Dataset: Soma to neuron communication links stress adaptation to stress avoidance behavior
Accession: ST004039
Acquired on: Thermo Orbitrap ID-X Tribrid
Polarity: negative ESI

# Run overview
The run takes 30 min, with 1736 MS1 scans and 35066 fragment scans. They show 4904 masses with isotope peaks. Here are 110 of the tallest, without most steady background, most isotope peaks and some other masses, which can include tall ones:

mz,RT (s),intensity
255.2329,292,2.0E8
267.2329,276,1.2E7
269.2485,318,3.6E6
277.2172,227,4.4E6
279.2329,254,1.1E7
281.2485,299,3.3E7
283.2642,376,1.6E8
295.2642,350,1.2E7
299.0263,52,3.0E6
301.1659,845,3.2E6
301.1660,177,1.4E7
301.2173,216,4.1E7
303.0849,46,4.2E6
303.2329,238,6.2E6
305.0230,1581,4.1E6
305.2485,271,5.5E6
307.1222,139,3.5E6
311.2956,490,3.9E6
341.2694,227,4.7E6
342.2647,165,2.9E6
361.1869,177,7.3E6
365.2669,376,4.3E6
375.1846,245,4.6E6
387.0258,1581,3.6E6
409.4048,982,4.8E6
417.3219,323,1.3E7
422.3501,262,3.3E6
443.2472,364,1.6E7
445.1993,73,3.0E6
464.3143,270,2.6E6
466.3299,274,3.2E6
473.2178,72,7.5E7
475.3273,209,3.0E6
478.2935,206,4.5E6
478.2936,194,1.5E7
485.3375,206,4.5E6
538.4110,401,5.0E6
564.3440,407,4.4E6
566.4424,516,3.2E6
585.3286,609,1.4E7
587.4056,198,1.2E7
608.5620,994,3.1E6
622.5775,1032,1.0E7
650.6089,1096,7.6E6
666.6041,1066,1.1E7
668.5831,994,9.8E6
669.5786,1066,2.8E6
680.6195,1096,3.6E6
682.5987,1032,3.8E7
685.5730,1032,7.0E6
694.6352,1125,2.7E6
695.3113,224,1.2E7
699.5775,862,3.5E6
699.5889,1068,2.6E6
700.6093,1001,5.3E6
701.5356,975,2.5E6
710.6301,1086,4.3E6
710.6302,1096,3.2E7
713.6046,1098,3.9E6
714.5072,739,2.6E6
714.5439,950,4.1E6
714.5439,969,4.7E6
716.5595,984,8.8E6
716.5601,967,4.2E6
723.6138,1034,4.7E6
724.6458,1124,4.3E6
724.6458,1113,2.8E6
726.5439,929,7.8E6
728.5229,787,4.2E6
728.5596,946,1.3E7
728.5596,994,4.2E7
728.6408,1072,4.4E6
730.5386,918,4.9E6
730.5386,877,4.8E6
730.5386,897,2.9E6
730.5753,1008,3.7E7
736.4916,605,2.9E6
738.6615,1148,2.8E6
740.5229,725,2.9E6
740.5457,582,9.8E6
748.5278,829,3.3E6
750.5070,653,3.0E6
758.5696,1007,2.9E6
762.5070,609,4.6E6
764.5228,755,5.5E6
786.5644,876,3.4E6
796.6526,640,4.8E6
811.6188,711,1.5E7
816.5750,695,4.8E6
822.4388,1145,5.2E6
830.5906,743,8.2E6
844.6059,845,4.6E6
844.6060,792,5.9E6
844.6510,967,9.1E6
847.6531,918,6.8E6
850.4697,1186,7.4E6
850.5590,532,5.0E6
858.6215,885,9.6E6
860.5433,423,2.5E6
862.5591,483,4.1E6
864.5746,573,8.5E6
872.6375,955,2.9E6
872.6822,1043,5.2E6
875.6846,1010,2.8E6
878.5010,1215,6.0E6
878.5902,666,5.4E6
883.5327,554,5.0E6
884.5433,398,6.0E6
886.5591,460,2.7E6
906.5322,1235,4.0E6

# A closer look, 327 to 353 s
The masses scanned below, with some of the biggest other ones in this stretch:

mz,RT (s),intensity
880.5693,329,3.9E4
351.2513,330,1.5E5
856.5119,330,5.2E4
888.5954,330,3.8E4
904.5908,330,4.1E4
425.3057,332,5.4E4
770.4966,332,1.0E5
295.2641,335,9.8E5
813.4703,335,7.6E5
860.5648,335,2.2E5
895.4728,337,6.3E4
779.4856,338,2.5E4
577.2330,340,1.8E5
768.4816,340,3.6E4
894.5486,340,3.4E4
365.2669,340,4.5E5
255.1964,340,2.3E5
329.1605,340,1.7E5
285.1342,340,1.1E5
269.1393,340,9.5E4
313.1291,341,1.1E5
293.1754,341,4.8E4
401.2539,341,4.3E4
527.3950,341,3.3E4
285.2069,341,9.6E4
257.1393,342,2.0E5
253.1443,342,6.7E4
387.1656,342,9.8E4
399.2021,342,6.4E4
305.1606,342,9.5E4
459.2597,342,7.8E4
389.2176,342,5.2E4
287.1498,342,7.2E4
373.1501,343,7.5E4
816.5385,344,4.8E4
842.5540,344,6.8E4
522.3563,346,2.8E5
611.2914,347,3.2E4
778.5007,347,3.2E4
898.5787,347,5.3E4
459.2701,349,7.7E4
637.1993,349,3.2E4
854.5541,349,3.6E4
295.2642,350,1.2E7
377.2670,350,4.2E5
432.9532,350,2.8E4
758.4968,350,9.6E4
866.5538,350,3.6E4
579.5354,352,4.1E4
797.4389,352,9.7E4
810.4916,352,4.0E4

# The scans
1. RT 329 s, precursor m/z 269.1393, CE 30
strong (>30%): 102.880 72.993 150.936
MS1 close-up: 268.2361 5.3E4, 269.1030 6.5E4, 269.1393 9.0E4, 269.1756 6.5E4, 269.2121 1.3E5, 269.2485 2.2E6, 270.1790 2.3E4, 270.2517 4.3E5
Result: Tentative composition C14H21O5-. This scan alone may not settle the call. The spectrum may be mixed.

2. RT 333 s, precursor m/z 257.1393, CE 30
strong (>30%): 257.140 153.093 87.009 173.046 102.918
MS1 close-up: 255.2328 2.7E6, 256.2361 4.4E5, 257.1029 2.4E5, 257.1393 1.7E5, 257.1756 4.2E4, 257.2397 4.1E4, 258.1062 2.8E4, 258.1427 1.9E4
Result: The ion is C13H21O5-. Estimated probability 0.94.
Assigned peaks: 257.140 C13H21O5- precursor; 173.046 C7H9O5- loss of C6H12; 153.093 C9H13O2-; 87.009 C3H3O3-

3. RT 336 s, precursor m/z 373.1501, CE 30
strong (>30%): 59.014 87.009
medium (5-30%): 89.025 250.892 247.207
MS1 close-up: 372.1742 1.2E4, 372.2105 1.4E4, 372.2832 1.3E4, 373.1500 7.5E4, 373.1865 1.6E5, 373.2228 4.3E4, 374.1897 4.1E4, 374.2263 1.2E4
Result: The ion is C17H25O9-. Estimated probability 0.90.
Assigned peaks: 89.025 C3H5O3-; 87.009 C3H3O3-; 59.014 C2H3O2-

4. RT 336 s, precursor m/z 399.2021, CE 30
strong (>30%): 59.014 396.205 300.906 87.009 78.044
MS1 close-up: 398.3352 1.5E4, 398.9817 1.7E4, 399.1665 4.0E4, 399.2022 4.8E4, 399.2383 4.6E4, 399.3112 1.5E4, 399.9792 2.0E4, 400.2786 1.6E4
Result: The ion is C20H31O8-. Estimated probability 0.90.
Assigned peaks: 87.009 C3H3O3-; 59.014 C2H3O2-

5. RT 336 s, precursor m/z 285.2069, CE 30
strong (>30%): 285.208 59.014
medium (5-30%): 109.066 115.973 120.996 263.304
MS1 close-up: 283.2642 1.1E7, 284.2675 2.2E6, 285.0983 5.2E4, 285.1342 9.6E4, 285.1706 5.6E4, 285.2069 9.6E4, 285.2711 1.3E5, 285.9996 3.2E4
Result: The ion is C16H29O4-. Estimated probability 0.97.
Assigned peaks: 285.208 C16H29O4- precursor; 109.066 C7H9O-; 59.014 C2H3O2-

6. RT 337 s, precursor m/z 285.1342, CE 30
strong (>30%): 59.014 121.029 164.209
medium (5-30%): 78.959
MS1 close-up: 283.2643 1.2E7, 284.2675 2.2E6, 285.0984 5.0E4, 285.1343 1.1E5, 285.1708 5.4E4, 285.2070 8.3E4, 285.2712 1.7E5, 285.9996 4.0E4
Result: The ion is C14H21O6-. Estimated probability 0.93.
Assigned peaks: 121.029 C7H5O2-; 59.014 C2H3O2-

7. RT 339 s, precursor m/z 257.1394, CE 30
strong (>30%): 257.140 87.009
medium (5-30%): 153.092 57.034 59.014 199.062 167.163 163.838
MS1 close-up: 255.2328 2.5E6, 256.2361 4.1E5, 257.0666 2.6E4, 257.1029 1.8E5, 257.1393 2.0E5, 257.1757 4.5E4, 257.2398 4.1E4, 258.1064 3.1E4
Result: The ion is C13H21O5-. Estimated probability 0.99.
Assigned peaks: 257.140 C13H21O5- precursor; 199.062 C9H11O5- loss of C4H10; 153.092 C9H13O2-; 87.009 C3H3O3-; 59.014 C2H3O2-; 57.034 C3H5O-

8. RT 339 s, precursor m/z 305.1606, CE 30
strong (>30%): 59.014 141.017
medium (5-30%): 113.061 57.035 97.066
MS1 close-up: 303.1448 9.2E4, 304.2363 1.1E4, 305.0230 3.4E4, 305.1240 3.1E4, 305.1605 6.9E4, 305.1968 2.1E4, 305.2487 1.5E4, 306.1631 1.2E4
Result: The ion is C14H25O7-. Another ion of the same compound would help confirm this. Estimated probability 0.98.
Assigned peaks: 113.061 C6H9O2-; 97.066 C6H9O-; 59.014 C2H3O2-; 57.035 C3H5O-

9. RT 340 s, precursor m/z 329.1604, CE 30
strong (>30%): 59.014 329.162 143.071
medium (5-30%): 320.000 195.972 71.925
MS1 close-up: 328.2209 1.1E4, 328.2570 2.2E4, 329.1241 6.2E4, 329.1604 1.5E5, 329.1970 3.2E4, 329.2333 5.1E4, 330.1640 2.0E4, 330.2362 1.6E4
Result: Tentative composition C16H25O7-. Estimated probability 0.83.
Assigned peaks: 329.162 C16H25O7- precursor; 143.071 C7H11O3-; 59.014 C2H3O2-

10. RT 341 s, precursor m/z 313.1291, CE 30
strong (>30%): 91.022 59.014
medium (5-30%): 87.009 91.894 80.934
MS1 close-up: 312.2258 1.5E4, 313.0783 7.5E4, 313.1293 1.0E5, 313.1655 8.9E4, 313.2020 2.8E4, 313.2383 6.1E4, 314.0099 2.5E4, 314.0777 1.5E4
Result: Tentative composition C15H21O7-. Another ion of the same compound would help confirm this. Much of the strong signal is not assigned to this ion. The spectrum may be mixed.

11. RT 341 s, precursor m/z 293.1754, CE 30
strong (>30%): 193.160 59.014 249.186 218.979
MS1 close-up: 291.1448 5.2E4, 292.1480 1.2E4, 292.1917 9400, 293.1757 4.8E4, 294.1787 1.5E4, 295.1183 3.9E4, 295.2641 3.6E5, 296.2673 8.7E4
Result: Ion C17H25O4-, likely [M-H]- of C17H26O4; structure open. Estimated probability 0.74.
Assigned peaks: 249.186 C16H25O2- loss of CO2; 193.160 C13H21O-; 59.014 C2H3O2-

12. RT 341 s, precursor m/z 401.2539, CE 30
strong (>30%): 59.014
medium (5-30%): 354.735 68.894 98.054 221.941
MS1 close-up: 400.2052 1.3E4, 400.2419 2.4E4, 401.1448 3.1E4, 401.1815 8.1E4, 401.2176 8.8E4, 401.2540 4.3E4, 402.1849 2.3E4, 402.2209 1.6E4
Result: Tentative composition C21H37O7-. Estimated probability 0.90. The spectrum may be mixed.
Assigned peaks: 59.014 C2H3O2-

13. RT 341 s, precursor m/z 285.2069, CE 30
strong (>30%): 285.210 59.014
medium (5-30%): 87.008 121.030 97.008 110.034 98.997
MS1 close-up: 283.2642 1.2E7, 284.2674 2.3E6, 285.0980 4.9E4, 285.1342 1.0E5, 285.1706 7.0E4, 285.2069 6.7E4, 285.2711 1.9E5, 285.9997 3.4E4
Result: The ion is C16H29O4-. Estimated probability 1.00.
Assigned peaks: 285.210 C16H29O4- precursor; 121.030 C7H5O2-; 87.008 C3H3O3-; 59.014 C2H3O2-

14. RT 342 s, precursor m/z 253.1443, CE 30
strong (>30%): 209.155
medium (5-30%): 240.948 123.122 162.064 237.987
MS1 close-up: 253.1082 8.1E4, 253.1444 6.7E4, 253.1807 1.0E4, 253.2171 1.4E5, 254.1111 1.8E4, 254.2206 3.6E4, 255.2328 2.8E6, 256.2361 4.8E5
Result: Ion C14H21O4-, likely [M-H]- of C14H22O4; structure open. Estimated probability 0.78. The spectrum may be mixed.
Assigned peaks: 209.155 C13H21O2- loss of CO2
Possible structures for C14H22O4 [M-H]- (probability): C=C1C(=O)OC(CCCCCCCC)C1C(=O)O: 26%; 4-methyl-2-octyl-5-oxo-2H-furan-3-carboxylic acid, CCCCCCCCC1OC(=O)C(C)=C1C(=O)O: 4%; not listed: 70%

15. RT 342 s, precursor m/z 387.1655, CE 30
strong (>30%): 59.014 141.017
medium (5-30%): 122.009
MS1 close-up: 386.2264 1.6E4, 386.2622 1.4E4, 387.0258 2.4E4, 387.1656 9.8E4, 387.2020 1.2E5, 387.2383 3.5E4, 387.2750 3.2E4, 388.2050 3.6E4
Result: The ion is C18H27O9-. Estimated probability 0.91.
Assigned peaks: 59.014 C2H3O2-

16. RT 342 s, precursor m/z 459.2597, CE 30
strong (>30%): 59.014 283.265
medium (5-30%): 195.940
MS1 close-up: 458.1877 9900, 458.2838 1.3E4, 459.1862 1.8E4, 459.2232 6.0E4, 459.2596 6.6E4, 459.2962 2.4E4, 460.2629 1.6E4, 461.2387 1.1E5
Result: Tentative composition C23H39O9-. Another ion of the same compound would help confirm this. Estimated probability 0.57. The spectrum may be mixed.
Assigned peaks: 59.014 C2H3O2-

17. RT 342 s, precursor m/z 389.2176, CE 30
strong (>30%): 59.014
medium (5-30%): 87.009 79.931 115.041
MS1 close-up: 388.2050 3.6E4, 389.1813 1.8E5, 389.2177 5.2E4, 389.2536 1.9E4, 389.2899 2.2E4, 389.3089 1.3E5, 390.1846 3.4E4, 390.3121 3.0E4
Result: The ion is C19H33O8-. Estimated probability 0.96.
Assigned peaks: 115.041 C5H7O3-; 87.009 C3H3O3-; 59.014 C2H3O2-

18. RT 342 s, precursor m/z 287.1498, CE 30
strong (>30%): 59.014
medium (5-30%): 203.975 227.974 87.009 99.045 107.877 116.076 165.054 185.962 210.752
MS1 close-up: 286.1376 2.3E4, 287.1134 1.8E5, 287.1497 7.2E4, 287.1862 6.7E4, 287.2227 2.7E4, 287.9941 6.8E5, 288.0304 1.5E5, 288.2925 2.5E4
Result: Tentative composition C14H23O6-. Estimated probability 0.57. The spectrum may be mixed.
Assigned peaks: 99.045 C5H7O2-; 87.009 C3H3O3-; 59.014 C2H3O2-

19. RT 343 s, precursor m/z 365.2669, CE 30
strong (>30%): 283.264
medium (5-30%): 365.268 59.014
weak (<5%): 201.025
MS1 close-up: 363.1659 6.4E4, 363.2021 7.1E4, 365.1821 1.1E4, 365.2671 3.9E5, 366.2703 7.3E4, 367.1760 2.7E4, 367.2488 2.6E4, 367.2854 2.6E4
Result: Tentative composition C20H38NaO4-. Another ion of the same compound would help confirm this. Estimated probability 0.86.
Assigned peaks: 365.268 C20H38NaO4- precursor; 283.264 C18H35O2- loss of C2H3NaO2; 59.014 C2H3O2-

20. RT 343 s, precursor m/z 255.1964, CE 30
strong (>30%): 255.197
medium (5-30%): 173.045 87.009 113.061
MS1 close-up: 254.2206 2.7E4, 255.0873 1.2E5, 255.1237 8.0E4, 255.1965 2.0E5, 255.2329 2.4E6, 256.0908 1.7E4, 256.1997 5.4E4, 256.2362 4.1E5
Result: Tentative composition C15H27O3-. Estimated probability 0.84. The spectrum may be mixed.
Assigned peaks: 255.197 C15H27O3- precursor; 113.061 C6H9O2-; 87.009 C3H3O3-

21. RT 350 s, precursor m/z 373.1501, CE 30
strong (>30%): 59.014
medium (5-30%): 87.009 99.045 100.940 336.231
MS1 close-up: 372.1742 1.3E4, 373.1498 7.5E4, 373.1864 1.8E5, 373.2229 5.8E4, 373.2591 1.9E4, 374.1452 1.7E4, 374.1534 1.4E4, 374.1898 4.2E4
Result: The ion is C17H25O9-. Estimated probability 0.96.
Assigned peaks: 99.045 C5H7O2-; 87.009 C3H3O3-; 59.014 C2H3O2-

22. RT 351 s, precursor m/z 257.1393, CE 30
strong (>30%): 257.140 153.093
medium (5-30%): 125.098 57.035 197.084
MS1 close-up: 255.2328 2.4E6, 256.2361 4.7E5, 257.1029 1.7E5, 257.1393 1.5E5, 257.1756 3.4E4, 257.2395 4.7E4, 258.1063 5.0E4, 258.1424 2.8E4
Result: The ion is C13H21O5-. Estimated probability 0.97.
Assigned peaks: 257.140 C13H21O5- precursor; 153.093 C9H13O2-; 125.098 C8H13O-; 57.035 C3H5O-
Possible structures for C13H22O5 [M-H]- (probability): 3-oxo-4,4-di(propan-2-yloxy)hept-6-enoic acid, C=CCC(OC(C)C)(OC(C)C)C(=O)CC(=O)O: 18%; 7-methyl-4-oxo-6-propan-2-yloxycarbonyloctanoic acid, CC(C)OC(=O)C(CC(=O)CCC(=O)O)C(C)C: 4%; not listed: 78%

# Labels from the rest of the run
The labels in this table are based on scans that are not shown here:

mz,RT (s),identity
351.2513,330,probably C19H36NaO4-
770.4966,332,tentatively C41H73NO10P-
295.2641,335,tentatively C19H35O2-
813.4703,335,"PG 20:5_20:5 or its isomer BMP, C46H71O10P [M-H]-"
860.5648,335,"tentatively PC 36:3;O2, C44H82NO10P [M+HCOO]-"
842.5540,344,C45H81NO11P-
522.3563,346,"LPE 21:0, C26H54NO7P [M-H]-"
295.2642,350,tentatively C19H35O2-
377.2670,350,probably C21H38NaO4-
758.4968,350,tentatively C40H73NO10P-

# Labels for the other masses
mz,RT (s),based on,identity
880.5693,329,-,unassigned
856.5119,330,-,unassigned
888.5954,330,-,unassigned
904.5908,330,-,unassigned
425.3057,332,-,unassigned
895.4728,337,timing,probably [M-H+CH3COONa]- of the molecule that gives 813.4703 (PG 20:5_20:5 or its isomer BMP)
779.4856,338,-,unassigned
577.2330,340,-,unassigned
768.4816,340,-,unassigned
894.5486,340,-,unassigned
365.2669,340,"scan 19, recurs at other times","tentatively C20H38NaO4- (perhaps background, or a peak's tail)"
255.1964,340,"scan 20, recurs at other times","tentatively C15H27O3- (the spectrum may be mixed) (perhaps background, or a peak's tail)"
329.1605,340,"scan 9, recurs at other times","tentatively C16H25O7- (perhaps background, or a peak's tail)"
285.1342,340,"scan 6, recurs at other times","C14H21O6- (perhaps background, or a peak's tail)"
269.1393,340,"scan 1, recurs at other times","tentatively C14H21O5- (the spectrum may be mixed) (perhaps background, or a peak's tail)"
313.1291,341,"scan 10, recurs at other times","tentatively C15H21O7- (the spectrum may be mixed) (perhaps background, or a peak's tail)"
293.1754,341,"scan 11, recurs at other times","probably C17H26O4 [M-H]- (perhaps background, or a peak's tail)"
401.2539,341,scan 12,tentatively C21H37O7- (the spectrum may be mixed)
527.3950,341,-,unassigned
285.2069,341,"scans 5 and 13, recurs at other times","C16H29O4- (perhaps background, or a peak's tail)"
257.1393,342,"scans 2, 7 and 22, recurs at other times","C13H21O5- (perhaps background, or a peak's tail)"
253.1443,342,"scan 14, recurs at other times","probably C14H22O4 [M-H]- (the spectrum may be mixed) (perhaps background, or a peak's tail)"
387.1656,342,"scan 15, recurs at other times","C18H27O9- (perhaps background, or a peak's tail)"
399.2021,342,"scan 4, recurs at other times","C20H31O8- (perhaps background, or a peak's tail)"
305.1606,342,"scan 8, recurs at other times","probably C14H25O7- (perhaps background, or a peak's tail)"
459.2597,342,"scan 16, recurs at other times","tentatively C23H39O9- (the spectrum may be mixed) (perhaps background, or a peak's tail)"
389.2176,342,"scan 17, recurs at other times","C19H33O8- (perhaps background, or a peak's tail)"
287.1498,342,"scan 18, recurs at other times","tentatively C14H23O6- (the spectrum may be mixed) (perhaps background, or a peak's tail)"
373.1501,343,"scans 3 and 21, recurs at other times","C17H25O9- (perhaps background, or a peak's tail)"
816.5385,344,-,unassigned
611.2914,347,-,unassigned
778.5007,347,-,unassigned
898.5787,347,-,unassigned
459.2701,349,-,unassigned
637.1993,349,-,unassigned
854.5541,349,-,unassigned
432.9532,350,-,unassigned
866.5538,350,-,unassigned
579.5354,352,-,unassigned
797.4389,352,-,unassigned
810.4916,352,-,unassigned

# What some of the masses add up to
- At 335 s, 2 masses probably come from one molecule, PG 20:5_20:5 or its isomer BMP (C46H71O10P): 813.4703 [M-H]- and 895.4728 [M-H+CH3COONa]-.